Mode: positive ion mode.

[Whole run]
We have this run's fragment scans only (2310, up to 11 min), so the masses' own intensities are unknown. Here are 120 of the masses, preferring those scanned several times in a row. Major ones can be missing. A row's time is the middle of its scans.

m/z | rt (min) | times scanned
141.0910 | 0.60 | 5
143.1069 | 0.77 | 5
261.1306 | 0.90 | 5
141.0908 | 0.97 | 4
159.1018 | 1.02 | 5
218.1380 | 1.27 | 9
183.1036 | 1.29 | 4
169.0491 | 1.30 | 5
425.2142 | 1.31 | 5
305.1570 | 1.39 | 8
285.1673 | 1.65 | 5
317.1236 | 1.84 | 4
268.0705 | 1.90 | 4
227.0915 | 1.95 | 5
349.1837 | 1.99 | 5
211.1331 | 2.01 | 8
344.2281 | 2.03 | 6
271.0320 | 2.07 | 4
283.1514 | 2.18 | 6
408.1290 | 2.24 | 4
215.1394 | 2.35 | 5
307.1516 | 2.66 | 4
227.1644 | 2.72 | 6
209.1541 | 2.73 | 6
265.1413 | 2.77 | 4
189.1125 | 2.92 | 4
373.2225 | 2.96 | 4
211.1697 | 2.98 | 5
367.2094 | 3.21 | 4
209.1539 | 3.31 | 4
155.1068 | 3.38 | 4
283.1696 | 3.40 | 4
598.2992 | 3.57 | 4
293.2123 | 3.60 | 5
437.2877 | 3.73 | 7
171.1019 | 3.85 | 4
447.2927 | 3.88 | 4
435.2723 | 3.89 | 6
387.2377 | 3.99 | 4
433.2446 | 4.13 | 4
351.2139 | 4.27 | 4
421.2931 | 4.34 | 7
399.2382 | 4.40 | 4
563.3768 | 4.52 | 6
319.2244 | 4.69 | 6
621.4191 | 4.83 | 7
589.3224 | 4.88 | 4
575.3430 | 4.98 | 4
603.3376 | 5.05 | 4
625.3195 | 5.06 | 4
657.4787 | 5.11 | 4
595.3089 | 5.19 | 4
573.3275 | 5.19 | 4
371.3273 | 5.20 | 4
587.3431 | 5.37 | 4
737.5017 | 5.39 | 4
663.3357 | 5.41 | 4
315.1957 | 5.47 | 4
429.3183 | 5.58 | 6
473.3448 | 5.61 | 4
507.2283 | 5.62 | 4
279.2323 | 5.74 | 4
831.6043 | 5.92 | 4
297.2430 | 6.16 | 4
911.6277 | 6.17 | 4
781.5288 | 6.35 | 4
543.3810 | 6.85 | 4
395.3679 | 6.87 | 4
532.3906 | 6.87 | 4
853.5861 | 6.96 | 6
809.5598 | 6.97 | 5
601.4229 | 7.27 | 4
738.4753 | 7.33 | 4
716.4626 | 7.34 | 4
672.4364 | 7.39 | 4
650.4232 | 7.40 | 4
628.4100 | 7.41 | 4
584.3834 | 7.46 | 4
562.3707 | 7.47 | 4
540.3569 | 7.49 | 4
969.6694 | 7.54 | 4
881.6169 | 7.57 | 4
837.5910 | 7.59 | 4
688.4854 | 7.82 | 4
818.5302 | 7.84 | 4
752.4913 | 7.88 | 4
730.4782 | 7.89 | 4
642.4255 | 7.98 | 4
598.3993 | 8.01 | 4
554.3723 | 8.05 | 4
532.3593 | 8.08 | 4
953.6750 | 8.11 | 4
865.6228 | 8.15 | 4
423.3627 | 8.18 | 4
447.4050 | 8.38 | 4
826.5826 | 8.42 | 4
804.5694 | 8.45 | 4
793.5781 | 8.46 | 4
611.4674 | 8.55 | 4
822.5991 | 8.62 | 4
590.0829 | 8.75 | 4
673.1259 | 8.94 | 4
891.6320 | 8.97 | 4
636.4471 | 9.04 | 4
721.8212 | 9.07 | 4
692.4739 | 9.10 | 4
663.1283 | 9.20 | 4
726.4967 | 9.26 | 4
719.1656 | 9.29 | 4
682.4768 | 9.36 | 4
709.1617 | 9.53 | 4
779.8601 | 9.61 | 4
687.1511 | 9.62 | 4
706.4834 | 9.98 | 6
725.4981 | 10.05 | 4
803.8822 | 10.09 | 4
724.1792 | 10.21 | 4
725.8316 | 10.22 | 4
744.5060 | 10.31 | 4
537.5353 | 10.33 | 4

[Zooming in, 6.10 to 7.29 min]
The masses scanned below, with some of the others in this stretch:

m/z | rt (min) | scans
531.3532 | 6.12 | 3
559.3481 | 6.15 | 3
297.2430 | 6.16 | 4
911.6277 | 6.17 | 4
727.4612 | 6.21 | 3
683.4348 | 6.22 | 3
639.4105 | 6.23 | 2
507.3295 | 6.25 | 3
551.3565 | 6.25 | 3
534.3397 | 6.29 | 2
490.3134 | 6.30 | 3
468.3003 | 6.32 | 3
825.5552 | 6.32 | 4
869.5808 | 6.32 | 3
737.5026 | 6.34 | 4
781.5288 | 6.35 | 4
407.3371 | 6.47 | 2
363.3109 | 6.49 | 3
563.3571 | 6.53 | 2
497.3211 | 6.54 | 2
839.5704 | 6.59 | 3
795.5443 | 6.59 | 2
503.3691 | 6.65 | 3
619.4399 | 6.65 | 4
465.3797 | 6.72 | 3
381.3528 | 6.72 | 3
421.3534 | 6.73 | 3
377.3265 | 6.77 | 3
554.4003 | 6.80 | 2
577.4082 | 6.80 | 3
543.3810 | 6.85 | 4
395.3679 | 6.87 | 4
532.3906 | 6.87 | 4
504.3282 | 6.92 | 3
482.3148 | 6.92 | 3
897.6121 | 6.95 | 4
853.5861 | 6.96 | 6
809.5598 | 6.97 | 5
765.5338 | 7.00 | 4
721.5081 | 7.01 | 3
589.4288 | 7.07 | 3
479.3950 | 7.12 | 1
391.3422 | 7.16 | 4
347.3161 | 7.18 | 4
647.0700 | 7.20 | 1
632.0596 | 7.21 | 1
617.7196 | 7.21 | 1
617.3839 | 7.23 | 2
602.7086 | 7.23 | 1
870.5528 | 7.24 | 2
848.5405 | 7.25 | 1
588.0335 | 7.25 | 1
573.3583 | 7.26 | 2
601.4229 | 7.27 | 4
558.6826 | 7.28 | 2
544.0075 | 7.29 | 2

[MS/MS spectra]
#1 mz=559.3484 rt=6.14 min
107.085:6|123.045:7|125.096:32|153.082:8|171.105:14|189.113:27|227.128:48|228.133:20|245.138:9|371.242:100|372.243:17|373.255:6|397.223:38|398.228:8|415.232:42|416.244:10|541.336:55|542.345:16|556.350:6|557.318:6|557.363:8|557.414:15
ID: Tentative composition C29H51O10+.
Peak assignments: m/z 107.085 C8H11+; m/z 123.045 C7H7O2+; m/z 125.096 C8H13O+; m/z 189.113 C9H17O4+; m/z 227.128 C12H19O4+; m/z 245.138 C12H21O5+; m/z 371.242 C20H35O6+ (loss of C9H16O4); m/z 397.223 C21H33O7+ (loss of C8H18O3); m/z 415.232 C21H35O8+ (loss of C8H16O2); m/z 541.336 C29H49O9+ (loss of H2O); m/z 542.345 C29H50O9+•

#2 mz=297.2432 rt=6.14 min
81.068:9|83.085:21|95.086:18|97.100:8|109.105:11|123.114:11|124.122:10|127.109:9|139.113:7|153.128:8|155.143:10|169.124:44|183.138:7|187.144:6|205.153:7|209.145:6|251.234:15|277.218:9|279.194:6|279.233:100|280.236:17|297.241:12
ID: The ion is C18H33O3+. A better scan would help confirm this. (p = 0.98).
Peak assignments: m/z 83.085 C6H11+; m/z 95.086 C7H11+; m/z 97.100 C7H13+; m/z 139.113 C9H15O+ (loss of C9H18O2); m/z 153.128 C10H17O+ (loss of C8H16O2); m/z 155.143 C10H19O+ (loss of C8H14O2); m/z 183.138 C11H19O2+ (loss of C7H14O); m/z 279.233 C18H31O2+ (loss of H2O); m/z 297.241 C18H33O3+ (precursor)

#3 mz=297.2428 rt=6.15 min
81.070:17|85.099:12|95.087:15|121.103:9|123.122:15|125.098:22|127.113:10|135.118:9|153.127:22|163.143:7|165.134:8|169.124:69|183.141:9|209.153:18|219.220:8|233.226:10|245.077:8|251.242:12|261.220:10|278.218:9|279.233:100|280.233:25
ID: The ion is C18H33O3+.

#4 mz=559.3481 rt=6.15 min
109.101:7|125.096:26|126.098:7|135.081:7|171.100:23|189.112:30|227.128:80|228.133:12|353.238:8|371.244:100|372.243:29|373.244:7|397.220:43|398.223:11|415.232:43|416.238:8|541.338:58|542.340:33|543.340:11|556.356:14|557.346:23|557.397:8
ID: Tentative composition C29H51O10+.
Peak assignments: m/z 109.101 C8H13+; m/z 125.096 C8H13O+; m/z 135.081 C9H11O+; m/z 189.112 C9H17O4+; m/z 227.128 C12H19O4+; m/z 371.244 C20H35O6+ (loss of C9H16O4); m/z 415.232 C21H35O8+ (loss of C8H16O2); m/z 541.338 C29H49O9+ (loss of H2O)

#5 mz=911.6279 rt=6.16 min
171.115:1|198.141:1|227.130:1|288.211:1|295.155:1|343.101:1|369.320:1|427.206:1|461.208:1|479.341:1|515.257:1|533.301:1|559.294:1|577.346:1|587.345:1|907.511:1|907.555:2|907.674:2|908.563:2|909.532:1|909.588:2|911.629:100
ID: Tentative composition C45H92NaO16+. Another ion of the same compound would help confirm this.

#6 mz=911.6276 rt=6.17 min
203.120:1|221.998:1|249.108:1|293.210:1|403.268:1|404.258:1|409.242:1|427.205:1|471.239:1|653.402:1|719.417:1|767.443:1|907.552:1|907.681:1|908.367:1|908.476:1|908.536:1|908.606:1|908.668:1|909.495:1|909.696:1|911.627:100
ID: Tentative composition C45H92NaO16+. Another ion of the same compound would help confirm this.

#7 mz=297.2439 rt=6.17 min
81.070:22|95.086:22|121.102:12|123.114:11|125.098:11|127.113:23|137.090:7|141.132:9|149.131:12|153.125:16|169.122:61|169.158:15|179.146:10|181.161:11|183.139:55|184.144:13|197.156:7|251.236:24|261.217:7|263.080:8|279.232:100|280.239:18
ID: The ion is C18H33O3+. A better scan would help confirm this. (p = 0.97).
Peak assignments: m/z 81.070 C6H9+; m/z 95.086 C7H11+; m/z 121.102 C9H13+ (loss of C9H20O3); m/z 169.122 C10H17O2+ (loss of C8H16O); m/z 169.158 C11H21O+ (loss of C7H12O2); m/z 183.139 C11H19O2+ (loss of C7H14O); m/z 251.236 C17H31O+ (loss of CH2O2); m/z 279.232 C18H31O2+ (loss of H2O)

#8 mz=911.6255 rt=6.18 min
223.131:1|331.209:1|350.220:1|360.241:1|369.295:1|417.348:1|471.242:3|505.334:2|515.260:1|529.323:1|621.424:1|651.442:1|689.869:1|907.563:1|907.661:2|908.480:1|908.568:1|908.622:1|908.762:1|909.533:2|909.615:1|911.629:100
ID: Tentative composition C45H92NaO16+. Another ion of the same compound would help confirm this.

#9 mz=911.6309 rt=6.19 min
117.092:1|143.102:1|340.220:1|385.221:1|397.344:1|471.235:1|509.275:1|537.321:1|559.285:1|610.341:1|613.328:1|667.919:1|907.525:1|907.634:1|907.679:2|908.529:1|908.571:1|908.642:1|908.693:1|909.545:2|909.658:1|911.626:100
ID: The ion is C45H92NaO16+. Another ion of the same compound would help confirm this.

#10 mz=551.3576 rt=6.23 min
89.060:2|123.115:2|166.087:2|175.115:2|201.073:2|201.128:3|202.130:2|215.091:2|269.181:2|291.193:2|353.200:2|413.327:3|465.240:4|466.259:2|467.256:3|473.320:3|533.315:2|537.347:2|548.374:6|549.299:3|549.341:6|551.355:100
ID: Tentative composition C29H52NaO8+. Another ion of the same compound would help confirm this.

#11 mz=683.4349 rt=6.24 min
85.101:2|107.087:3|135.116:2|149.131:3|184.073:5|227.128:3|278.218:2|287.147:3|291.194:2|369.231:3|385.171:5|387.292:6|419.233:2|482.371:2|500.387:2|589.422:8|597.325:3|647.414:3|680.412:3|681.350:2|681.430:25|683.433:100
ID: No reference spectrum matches. No formula scored well. Neutral losses: 2 H2O to 647.414. Fragments with one fitting formula: 85.101 C6H13+.

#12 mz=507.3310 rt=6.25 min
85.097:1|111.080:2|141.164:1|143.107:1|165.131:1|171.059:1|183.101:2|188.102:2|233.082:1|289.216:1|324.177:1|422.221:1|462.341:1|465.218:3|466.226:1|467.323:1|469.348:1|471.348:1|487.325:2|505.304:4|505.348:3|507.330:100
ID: Tentative composition C29H47O7+. A better scan would help confirm this.

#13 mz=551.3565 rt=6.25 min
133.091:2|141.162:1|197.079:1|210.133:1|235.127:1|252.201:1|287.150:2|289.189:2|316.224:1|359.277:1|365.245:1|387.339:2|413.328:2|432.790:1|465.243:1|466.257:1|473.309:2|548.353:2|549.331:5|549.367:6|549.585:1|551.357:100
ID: Tentative composition C29H52NaO8+. Another ion of the same compound would help confirm this.

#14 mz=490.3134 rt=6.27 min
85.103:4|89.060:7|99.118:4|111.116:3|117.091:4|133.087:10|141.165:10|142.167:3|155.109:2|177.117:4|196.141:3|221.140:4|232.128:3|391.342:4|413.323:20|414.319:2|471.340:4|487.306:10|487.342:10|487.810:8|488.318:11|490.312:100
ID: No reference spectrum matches. No formula scored well. Fragments with one fitting formula: 133.087 C6H13O3+, 117.091 C6H13O2+, 111.116 C8H15+, 89.060 C4H9O2+. Commonly read as 133.087 (polyethylene glycol unit), 89.060 (polyethylene glycol unit), though other structures fit.

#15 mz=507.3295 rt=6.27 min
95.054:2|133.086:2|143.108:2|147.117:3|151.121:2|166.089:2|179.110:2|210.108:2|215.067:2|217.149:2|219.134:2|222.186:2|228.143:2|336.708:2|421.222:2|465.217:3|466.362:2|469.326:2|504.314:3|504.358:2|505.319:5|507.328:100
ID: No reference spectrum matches. No formula scored well. Fragments with one fitting formula: 147.117 C11H15+, 133.086 C6H13O3+. Commonly read as 133.086 (polyethylene glycol unit), though other structures fit.

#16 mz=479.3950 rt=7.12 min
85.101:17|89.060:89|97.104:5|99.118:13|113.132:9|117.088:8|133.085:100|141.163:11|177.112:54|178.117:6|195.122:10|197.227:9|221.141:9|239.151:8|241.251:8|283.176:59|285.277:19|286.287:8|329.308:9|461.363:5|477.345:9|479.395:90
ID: Likely formula C26H54O7 ([M+H]+, ion C26H55O7+). A better scan would help confirm this. (p = 0.75).
Candidates for C26H54O7 [M+H]+, with the chance of each: 18% 3,6,9,12,15,18-Hexaoxadotriacontan-1-ol, CCCCCCCCCCCCCCOCCOCCOCCOCCOCCOCCO; 3% CCCCCCCCCCOCCOCCOCCOCCOCCOCCCCCCO; 79% none of these
Peak assignments: m/z 85.101 C6H13+; m/z 99.118 C7H15+; m/z 113.132 C8H17+; m/z 141.163 C10H21+; m/z 195.122 C8H19O5+; m/z 197.227 C14H29+; m/z 283.176 C12H27O7+ (loss of C14H28); m/z 479.395 C26H55O7+ (precursor)

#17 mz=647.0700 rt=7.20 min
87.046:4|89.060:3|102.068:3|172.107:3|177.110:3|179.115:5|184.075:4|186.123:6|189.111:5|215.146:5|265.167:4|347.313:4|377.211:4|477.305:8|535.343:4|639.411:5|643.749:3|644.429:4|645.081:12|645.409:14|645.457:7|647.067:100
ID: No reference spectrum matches. No formula scored well. Fragments with one fitting formula: 89.060 C4H9O2+. Commonly read as 89.060 (polyethylene glycol unit), though other structures fit.

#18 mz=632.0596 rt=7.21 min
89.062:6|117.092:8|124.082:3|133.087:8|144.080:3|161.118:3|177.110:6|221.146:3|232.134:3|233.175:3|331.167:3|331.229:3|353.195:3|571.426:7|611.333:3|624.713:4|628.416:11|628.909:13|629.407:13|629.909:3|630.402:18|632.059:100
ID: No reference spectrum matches. No formula scored well. Fragments with one fitting formula: 161.118 C8H17O3+, 133.087 C6H13O3+. Commonly read as 133.087 (polyethylene glycol unit), though other structures fit.

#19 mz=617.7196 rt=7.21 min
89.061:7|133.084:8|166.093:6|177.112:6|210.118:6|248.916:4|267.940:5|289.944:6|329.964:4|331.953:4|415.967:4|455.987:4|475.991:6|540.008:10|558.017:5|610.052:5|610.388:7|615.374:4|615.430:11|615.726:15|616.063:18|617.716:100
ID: Reads as inorganic or metal-containing ion. A better scan would help confirm this. (p = 0.78)

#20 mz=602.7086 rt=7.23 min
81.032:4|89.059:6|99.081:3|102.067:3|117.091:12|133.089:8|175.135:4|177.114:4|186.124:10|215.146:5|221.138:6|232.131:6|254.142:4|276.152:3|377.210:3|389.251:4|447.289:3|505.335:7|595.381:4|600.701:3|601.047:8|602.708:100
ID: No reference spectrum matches. No formula scored well. Fragments with one fitting formula: 117.091 C6H13O2+, 99.081 C6H11O+.

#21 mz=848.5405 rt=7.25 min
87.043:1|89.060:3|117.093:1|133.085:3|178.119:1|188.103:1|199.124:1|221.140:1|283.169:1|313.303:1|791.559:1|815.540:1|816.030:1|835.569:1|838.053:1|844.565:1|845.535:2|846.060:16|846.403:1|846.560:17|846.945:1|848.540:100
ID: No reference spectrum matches. No formula scored well. Fragments with one fitting formula: 89.060 C4H9O2+, 87.043 C4H7O2+. Commonly read as 89.060 (polyethylene glycol unit), though other structures fit.

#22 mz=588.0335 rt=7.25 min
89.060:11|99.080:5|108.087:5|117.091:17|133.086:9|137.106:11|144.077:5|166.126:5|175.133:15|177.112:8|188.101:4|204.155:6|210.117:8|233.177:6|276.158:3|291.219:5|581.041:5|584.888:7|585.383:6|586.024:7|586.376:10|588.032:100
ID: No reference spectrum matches. No formula scored well. Fragments with one fitting formula: 133.086 C6H13O3+, 89.060 C4H9O2+. Commonly read as 133.086 (polyethylene glycol unit), 89.060 (polyethylene glycol unit), though other structures fit.

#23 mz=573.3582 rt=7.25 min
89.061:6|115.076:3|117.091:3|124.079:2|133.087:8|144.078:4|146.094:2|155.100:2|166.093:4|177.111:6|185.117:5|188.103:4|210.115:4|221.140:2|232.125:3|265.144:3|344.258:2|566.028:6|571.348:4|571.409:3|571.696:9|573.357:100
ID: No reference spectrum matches. No formula scored well. Fragments with one fitting formula: 117.091 C6H13O2+, 115.076 C6H11O2+.

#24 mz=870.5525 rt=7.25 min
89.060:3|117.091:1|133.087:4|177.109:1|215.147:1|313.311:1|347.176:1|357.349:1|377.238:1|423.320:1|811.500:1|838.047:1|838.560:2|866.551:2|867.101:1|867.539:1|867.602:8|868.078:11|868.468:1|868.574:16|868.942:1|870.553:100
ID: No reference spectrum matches. No formula scored well. Fragments with one fitting formula: 117.091 C6H13O2+, 89.060 C4H9O2+. Commonly read as 89.060 (polyethylene glycol unit), though other structures fit.

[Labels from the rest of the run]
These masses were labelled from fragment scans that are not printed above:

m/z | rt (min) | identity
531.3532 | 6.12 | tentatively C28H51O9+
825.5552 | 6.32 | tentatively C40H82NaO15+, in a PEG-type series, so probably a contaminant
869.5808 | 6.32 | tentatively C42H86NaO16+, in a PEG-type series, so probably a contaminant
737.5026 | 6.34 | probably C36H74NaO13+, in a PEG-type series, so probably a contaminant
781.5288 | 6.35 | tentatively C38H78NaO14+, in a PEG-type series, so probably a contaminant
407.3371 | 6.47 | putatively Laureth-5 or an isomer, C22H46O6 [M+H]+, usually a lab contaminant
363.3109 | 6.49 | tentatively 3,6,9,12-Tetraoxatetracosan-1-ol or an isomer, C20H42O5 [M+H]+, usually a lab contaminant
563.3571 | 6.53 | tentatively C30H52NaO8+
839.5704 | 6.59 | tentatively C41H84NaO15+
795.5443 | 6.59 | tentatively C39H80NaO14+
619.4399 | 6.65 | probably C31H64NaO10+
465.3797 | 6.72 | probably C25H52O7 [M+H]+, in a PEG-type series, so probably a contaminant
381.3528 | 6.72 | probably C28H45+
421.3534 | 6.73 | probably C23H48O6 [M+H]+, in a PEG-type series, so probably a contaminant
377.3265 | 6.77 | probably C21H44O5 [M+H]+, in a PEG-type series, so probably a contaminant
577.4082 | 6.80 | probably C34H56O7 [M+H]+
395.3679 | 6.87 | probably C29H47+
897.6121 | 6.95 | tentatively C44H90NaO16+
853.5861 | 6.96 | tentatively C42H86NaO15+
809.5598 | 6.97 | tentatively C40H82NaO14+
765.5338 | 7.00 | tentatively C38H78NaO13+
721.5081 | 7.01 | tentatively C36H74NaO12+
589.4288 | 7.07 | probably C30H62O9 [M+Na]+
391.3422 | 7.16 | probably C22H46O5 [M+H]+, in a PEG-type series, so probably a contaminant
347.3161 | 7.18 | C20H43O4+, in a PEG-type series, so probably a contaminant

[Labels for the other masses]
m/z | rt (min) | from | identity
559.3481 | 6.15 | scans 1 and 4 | tentatively C29H51O10+
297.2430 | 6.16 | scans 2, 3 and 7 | probably C18H33O3+
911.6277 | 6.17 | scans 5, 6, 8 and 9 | tentatively C45H92NaO16+
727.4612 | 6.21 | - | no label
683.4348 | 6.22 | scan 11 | no label
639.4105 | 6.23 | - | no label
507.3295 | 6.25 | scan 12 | tentatively C29H47O7+
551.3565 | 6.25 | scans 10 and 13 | tentatively C29H52NaO8+
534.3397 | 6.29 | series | likely an ethoxylated polymer, one of a series with steps of C2H4O
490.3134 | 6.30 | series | likely an ethoxylated polymer, one of a series with steps of C2H4O
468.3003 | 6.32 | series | likely an ethoxylated polymer, one of a series with steps of C2H4O
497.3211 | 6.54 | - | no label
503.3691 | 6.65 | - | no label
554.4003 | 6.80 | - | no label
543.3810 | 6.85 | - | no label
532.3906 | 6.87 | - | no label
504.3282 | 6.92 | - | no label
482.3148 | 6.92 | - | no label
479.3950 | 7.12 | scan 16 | probably C26H54O7 [M+H]+, in a PEG-type series, so probably a contaminant
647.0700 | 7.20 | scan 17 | no label
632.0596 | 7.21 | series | likely an ethoxylated polymer, one of a series with steps of C2H4O
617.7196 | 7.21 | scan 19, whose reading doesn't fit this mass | no label
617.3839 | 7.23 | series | likely an ethoxylated polymer, one of a series with steps of C2H4O
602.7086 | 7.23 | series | likely an ethoxylated polymer, one of a series with steps of C2H4O
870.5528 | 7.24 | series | likely an ethoxylated polymer, one of a series with steps of C2H4O
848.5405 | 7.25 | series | likely an ethoxylated polymer, one of a series with steps of C2H4O
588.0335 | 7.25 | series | likely an ethoxylated polymer, one of a series with steps of C2H4O
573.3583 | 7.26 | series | likely an ethoxylated polymer, one of a series with steps of C2H4O
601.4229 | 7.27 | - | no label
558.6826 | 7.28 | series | likely an ethoxylated polymer, one of a series with steps of C2H4O
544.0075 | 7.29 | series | likely an ethoxylated polymer, one of a series with steps of C2H4O